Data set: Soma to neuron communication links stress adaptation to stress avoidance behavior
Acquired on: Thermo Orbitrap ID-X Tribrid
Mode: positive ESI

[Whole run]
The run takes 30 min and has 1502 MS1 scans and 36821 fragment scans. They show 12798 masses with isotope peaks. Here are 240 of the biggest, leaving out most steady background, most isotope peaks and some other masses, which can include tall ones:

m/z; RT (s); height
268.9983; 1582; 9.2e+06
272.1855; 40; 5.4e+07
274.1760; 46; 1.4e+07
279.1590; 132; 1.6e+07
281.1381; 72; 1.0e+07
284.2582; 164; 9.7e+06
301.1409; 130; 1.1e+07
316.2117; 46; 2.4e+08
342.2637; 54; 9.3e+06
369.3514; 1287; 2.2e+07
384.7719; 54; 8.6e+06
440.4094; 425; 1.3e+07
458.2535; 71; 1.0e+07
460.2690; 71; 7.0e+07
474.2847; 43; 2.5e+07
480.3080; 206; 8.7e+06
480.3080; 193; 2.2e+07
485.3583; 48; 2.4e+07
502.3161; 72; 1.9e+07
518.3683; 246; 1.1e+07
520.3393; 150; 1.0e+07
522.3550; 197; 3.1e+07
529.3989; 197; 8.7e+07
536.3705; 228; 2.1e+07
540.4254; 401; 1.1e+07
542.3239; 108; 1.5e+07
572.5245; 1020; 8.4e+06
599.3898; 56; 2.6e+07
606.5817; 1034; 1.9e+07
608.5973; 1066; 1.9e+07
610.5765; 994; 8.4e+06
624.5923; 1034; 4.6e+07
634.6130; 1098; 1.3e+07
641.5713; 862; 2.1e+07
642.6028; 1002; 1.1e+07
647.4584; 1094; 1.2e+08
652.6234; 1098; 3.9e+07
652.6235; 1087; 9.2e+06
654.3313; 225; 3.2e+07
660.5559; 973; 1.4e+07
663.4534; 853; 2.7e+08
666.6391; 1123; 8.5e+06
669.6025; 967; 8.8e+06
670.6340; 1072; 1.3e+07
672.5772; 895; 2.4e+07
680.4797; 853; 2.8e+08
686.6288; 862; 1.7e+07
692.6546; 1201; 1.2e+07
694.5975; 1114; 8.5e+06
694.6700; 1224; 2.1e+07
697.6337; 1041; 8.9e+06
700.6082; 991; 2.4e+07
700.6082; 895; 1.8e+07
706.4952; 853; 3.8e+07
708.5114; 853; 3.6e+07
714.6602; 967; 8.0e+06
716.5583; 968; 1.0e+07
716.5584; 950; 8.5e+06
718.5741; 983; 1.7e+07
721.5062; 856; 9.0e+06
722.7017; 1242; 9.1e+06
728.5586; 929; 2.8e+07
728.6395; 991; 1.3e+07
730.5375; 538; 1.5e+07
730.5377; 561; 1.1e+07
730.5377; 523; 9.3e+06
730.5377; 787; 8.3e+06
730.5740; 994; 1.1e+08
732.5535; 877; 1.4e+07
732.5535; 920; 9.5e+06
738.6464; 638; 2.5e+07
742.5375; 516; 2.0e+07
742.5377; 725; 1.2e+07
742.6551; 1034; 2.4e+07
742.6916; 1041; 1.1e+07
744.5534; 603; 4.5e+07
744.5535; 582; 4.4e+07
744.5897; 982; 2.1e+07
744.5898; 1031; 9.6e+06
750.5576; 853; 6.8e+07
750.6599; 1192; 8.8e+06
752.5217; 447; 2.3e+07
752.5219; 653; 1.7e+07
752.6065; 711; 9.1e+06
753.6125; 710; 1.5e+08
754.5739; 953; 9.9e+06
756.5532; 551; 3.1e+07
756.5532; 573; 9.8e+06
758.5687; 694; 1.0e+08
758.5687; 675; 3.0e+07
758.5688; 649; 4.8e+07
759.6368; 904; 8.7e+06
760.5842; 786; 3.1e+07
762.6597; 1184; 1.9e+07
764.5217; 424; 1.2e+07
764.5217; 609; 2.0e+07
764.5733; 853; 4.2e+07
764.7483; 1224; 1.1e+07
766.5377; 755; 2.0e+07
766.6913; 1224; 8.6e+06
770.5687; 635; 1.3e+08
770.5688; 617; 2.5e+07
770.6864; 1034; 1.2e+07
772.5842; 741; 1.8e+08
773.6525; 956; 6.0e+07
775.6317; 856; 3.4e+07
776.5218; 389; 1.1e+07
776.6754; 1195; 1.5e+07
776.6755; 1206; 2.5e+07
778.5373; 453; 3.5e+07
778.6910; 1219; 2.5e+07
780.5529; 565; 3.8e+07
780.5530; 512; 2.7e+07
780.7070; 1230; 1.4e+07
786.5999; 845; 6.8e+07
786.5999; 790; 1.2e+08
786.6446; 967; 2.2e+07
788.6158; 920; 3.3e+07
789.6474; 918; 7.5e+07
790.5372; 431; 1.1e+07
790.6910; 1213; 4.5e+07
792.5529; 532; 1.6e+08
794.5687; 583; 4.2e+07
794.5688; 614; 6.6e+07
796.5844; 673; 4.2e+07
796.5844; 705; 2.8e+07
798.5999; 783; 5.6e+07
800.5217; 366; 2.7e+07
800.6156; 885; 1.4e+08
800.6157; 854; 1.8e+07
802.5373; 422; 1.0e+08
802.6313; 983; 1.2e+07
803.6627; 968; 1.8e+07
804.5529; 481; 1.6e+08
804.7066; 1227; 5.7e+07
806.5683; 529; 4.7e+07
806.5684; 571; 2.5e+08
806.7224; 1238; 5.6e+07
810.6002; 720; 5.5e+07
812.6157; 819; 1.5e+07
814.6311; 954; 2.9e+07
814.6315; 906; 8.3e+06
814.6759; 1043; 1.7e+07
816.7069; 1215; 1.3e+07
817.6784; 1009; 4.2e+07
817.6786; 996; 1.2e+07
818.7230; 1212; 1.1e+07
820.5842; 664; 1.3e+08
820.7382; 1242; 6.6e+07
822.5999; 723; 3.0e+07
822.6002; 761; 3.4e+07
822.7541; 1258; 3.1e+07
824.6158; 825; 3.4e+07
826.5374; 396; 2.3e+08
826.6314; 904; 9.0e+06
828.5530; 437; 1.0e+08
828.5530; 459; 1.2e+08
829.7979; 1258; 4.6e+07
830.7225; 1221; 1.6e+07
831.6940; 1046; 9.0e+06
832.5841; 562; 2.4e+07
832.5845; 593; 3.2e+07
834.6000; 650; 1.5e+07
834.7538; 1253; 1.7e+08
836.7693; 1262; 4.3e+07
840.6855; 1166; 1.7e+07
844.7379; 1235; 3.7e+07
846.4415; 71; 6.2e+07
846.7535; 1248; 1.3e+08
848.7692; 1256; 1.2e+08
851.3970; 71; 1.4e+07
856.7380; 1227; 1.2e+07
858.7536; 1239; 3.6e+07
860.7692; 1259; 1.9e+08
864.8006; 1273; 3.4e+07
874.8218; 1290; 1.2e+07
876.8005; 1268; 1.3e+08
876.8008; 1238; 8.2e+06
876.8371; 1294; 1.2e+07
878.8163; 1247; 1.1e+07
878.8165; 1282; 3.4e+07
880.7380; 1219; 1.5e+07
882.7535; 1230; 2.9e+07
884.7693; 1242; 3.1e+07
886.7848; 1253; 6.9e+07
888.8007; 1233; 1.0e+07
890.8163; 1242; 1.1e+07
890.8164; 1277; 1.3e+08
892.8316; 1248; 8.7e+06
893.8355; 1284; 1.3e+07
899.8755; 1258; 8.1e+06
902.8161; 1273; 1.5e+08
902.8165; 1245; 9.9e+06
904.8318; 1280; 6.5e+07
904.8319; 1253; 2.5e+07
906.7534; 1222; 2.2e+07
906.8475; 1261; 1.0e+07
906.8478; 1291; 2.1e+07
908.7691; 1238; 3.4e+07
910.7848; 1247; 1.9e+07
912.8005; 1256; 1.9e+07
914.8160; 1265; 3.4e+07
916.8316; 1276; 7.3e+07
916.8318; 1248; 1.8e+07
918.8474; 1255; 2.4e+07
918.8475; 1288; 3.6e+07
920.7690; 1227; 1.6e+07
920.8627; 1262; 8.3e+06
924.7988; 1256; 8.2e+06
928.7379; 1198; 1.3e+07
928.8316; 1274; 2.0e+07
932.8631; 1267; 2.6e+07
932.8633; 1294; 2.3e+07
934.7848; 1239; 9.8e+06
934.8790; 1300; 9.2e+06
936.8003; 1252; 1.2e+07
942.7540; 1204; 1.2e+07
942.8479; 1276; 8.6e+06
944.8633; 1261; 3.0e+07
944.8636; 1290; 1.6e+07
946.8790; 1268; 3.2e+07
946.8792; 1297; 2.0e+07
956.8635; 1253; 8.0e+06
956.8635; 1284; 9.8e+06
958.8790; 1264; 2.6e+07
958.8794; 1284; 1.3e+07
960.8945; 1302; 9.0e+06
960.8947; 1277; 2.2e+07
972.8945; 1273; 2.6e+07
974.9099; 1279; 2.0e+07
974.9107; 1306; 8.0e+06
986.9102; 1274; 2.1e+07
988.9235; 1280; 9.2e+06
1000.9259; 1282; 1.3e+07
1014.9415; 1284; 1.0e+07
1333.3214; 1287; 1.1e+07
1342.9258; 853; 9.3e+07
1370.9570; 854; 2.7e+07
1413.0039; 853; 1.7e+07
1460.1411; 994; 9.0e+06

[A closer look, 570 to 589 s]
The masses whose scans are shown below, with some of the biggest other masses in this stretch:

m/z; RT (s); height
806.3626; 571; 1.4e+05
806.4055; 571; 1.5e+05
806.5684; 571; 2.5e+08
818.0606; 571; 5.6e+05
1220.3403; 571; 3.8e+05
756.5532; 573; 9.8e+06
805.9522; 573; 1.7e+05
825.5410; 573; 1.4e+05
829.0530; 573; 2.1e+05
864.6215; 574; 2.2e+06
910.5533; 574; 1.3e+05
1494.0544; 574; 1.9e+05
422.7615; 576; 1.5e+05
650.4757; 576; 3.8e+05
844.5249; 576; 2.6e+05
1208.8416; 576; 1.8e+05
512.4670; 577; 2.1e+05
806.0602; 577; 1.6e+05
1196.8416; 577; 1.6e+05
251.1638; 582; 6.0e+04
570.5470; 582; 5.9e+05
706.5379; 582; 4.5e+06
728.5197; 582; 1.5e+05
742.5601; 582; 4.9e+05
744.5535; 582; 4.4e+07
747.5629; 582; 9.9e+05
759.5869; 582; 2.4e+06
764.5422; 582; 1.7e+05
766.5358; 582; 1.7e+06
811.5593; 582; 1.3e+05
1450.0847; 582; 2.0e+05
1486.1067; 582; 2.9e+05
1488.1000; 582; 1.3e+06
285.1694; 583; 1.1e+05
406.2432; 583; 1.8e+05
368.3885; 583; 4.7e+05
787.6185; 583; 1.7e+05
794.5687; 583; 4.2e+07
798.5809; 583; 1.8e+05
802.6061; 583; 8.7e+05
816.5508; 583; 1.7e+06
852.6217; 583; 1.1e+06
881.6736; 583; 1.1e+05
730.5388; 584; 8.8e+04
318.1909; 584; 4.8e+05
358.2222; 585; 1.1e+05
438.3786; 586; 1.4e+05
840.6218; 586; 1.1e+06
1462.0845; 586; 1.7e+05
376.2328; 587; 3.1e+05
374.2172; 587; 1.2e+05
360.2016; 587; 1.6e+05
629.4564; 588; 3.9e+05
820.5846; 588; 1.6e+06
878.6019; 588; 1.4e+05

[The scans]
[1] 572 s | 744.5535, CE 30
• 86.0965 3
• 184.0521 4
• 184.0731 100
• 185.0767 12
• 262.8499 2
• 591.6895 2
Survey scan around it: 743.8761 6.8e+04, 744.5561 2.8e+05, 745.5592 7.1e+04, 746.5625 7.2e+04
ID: Composition C41H79NO8P+; not identified further. Likely class: Glycerophospholipids.

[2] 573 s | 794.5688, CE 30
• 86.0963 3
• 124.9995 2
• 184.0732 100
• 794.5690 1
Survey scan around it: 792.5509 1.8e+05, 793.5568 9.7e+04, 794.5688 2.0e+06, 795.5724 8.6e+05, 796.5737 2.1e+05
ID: Likely formula C45H80NO8P ([M+H]+, ion C45H81NO8P+). Likely class: Glycerophospholipids.

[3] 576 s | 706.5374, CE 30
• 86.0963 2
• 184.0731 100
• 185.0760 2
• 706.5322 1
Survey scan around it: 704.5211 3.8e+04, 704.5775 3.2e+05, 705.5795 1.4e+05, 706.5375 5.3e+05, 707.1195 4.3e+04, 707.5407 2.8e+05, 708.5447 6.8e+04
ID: Likely formula C38H76NO8P ([M+H]+, ion C38H77NO8P+). Likely class: Glycerophospholipids.

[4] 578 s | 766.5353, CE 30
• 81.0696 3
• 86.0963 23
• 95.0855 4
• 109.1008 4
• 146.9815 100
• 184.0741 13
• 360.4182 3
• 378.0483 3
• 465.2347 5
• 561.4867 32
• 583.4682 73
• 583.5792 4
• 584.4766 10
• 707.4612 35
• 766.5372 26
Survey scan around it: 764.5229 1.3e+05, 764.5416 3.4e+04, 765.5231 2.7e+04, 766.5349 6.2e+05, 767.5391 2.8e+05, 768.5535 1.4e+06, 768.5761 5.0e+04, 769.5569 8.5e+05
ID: Peaks explained: 707.4612 C38H69NaO8P+, 584.4766 C32H68NNaO4P+, 583.5792 C39H76NaO+, 561.4867 C36H65O4+, 146.9815 C2H5NaO4P+, 86.0963 C5H12N+. Likely formula C41H78NO8P ([M+Na]+, ion C41H78NNaO8P+). Likely class: Glycerophospholipids.

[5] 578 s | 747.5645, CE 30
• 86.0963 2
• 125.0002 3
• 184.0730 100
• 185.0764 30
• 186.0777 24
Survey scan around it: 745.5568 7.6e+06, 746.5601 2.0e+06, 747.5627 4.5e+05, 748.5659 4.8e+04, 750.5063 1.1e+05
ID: Composition C40H80N2O8P+; not identified further. This ion alone may not settle the call.

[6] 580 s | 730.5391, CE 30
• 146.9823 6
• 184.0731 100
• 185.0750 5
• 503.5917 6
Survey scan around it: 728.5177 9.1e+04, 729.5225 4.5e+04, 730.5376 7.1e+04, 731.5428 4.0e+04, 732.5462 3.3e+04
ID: Likely formula C40H76NO8P ([M+H]+, ion C40H77NO8P+). Likely class: Glycerophospholipids.

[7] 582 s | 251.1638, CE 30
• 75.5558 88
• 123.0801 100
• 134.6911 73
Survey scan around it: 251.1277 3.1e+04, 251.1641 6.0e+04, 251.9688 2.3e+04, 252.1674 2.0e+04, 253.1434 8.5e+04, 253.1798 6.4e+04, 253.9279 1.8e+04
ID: Best ion formula, uncertain: C15H23O3+. This scan alone may not settle the call. Some main peaks are unassigned, so the spectrum may be mixed.

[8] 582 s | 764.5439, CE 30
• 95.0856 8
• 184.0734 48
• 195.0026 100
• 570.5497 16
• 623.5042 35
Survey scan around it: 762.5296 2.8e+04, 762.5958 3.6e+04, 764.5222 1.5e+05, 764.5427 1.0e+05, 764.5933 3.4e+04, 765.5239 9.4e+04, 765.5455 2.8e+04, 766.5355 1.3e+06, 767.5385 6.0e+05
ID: Best ion formula, uncertain: C40H79NO10P+. This scan alone may not settle the call. The spectrum may be mixed.

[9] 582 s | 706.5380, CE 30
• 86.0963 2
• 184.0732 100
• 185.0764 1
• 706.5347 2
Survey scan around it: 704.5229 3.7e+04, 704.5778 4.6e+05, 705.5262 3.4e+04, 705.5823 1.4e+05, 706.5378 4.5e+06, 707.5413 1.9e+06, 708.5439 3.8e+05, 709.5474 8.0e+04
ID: Likely formula C38H76NO8P ([M+H]+, ion C38H77NO8P+). Likely class: Glycerophospholipids.

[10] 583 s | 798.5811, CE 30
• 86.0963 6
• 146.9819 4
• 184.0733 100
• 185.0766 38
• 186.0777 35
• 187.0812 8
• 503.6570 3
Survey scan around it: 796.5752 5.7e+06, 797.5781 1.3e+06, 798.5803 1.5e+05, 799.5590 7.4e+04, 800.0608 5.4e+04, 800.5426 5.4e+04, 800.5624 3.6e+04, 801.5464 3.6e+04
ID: A weak lead: PC 36:5, C44H78NO8P, [M+NH4]+. What was isolated is the M+1 isotope of that ion.

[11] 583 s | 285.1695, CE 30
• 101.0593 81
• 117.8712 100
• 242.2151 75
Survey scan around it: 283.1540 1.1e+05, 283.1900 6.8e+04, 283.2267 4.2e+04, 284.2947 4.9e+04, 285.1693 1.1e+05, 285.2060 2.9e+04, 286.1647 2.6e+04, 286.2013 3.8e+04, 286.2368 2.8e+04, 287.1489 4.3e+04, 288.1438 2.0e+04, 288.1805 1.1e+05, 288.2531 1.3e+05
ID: Best ion formula, uncertain: C15H25O5+. This ion alone may not settle the call.

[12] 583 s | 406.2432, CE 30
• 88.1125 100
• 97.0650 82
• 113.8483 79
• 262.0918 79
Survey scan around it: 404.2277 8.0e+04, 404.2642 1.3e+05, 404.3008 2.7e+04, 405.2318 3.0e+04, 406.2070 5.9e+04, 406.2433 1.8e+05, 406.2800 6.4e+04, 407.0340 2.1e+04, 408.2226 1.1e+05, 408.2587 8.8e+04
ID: Assigned ions: 262.0918 C10H16NO7+, 97.0650 C6H9O+, 88.1125 C5H14N+. Best ion formula, uncertain: C19H36NO8+.

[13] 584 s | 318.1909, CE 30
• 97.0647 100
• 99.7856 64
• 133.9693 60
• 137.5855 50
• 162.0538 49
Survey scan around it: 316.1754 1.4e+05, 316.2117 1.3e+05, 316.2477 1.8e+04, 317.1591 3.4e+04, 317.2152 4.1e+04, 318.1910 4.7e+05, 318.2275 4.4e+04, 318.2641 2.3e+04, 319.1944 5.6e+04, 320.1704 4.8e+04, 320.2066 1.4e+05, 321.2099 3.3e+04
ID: Composition C15H28NO6+; not identified further. This scan alone may not settle the call. Some main peaks are unassigned, so the spectrum may be mixed.

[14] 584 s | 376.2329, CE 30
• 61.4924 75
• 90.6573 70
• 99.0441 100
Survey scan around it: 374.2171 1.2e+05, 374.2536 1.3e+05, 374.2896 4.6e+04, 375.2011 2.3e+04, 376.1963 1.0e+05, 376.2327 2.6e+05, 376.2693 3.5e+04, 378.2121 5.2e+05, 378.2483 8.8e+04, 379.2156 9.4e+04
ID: Best ion formula, uncertain: C18H34NO7+. This scan alone may not settle the call. Some main peaks are unassigned, so the spectrum may be mixed.

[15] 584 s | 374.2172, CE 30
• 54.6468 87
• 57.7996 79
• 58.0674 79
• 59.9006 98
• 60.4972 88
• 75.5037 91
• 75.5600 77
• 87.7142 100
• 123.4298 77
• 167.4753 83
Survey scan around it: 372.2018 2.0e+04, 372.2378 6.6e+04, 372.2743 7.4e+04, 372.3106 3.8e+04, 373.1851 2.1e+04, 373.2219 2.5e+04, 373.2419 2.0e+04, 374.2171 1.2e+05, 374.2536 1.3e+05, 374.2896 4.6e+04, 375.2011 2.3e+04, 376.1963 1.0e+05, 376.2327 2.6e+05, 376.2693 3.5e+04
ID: Best ion formula, uncertain: C18H32NO7+. This scan alone may not settle the call. Some main peaks are unassigned, so the spectrum may be mixed. The spectrum may be mixed.

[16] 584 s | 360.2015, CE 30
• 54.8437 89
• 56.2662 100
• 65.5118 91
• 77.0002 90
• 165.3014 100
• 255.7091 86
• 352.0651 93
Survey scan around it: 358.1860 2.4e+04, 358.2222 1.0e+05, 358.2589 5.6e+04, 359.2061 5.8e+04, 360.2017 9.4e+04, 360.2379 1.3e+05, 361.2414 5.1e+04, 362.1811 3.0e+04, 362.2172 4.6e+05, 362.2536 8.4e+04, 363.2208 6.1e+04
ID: Best ion formula, uncertain: C17H30NO7+. This ion alone may not settle the call. Some main peaks are unassigned, so the spectrum may be mixed. The spectrum may be mixed.

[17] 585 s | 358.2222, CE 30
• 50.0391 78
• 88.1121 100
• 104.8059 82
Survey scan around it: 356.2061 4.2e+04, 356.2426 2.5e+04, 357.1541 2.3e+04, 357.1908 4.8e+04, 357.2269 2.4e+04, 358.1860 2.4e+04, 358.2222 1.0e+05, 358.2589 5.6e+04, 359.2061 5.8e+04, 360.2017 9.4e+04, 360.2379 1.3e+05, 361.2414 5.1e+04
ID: Best ion formula, uncertain: C18H32NO6+. This ion alone may not settle the call. Some main peaks are unassigned, so the spectrum may be mixed.

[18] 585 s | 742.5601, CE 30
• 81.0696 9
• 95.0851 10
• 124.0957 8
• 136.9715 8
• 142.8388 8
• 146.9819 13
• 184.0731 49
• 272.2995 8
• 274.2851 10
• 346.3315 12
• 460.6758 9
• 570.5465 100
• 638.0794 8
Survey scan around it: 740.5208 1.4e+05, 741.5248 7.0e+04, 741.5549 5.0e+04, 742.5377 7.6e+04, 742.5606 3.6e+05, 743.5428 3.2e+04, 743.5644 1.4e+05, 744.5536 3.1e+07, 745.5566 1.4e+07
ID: Small ions: 95.0851 C7H11+, 81.0696 C6H9+.

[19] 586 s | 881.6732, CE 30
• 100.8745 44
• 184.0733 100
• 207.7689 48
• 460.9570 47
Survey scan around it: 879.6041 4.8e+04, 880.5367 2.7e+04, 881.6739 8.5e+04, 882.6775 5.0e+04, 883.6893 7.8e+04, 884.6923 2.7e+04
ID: Likely the lipid PC 42:5 (C50H90NO8P, [M+NH4]+). Some main peaks are unassigned, so the spectrum may be mixed.

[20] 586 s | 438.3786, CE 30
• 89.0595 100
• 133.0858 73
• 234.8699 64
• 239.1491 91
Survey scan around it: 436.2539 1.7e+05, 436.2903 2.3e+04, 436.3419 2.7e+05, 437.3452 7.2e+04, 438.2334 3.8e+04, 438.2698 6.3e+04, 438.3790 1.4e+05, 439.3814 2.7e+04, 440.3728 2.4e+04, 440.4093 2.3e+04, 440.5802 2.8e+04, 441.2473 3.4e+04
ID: Best ion formula, uncertain: C23H52NO6+. Likely class: Organooxygen compounds.
Possible structures for C23H48O6 [M+NH4]+ (probability):
  2-[2-[2-[2-(2-tridecoxyethoxy)ethoxy]ethoxy]ethoxy]ethanol, CCCCCCCCCCCCCOCCOCCOCCOCCOCCO (0.10)
  something else (0.90)

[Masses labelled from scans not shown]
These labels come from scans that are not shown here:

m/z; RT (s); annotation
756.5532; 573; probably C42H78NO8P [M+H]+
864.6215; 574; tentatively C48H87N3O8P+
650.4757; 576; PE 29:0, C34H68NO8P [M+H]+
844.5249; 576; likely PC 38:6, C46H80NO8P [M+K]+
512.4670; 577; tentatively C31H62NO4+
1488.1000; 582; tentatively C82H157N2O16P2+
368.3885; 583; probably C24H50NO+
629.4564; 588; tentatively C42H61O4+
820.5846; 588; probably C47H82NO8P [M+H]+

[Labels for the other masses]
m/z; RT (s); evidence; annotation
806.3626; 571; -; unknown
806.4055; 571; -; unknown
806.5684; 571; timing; probably [M+H]+ of the molecule that gives 844.5249 (likely PC 38:6)
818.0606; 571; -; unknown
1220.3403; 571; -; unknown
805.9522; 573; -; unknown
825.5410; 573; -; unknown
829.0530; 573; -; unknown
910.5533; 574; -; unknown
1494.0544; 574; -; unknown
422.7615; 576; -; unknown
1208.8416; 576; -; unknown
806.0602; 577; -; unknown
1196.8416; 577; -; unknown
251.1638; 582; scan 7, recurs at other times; tentatively C15H23O3+ (the spectrum may be mixed) (perhaps background, or a peak's tail)
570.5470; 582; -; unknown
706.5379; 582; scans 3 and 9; probably C38H76NO8P [M+H]+
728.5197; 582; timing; probably [M+Na]+ of the molecule that gives 706.5379 (C38H76NO8P)
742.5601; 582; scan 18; unknown
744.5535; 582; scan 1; C41H79NO8P+
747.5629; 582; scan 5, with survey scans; probably an isotope peak of 744.5535, and not the ion that its scan alone suggests
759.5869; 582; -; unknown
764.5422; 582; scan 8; tentatively C40H79NO10P+ (the spectrum may be mixed)
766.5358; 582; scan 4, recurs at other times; probably C41H78NO8P [M+Na]+ (perhaps background, or a peak's tail)
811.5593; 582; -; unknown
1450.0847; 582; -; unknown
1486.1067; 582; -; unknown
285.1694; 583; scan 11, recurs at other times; tentatively C15H25O5+ (perhaps background, or a peak's tail)
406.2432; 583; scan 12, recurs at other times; tentatively C19H36NO8+ (perhaps background, or a peak's tail)
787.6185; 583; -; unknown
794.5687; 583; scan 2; probably C45H80NO8P [M+H]+
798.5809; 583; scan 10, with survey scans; probably an isotope peak of 794.5687
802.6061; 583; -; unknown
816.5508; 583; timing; probably [M+Na]+ of the molecule that gives 794.5687 (C45H80NO8P)
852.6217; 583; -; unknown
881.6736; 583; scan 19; likely PC 42:5, C50H90NO8P [M+NH4]+ (the spectrum may be mixed)
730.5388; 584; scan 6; probably C40H76NO8P [M+H]+
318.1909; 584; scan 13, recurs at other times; probably C15H28NO6+ (the spectrum may be mixed) (perhaps background, or a peak's tail)
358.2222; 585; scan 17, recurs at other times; tentatively C18H32NO6+ (the spectrum may be mixed) (perhaps background, or a peak's tail)
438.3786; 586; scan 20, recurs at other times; tentatively C23H52NO6+ (perhaps background, or a peak's tail)
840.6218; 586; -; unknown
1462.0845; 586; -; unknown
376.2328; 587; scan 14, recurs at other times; tentatively C18H34NO7+ (the spectrum may be mixed) (perhaps background, or a peak's tail)
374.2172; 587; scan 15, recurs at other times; tentatively C18H32NO7+ (the spectrum may be mixed) (perhaps background, or a peak's tail)
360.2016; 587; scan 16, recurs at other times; tentatively C17H30NO7+ (the spectrum may be mixed) (perhaps background, or a peak's tail)
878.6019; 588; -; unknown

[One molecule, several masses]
- At 576 s, 2 masses probably come from one molecule, likely PC 38:6 (C46H80NO8P): 844.5249 [M+K]+ and 806.5684 [M+H]+.
- At 582 s, 2 masses probably come from one molecule, C38H76NO8P: 706.5379 [M+H]+ and 728.5197 [M+Na]+.
- At 583 s, 2 masses probably come from one molecule, C45H80NO8P: 794.5687 [M+H]+ and 816.5508 [M+Na]+.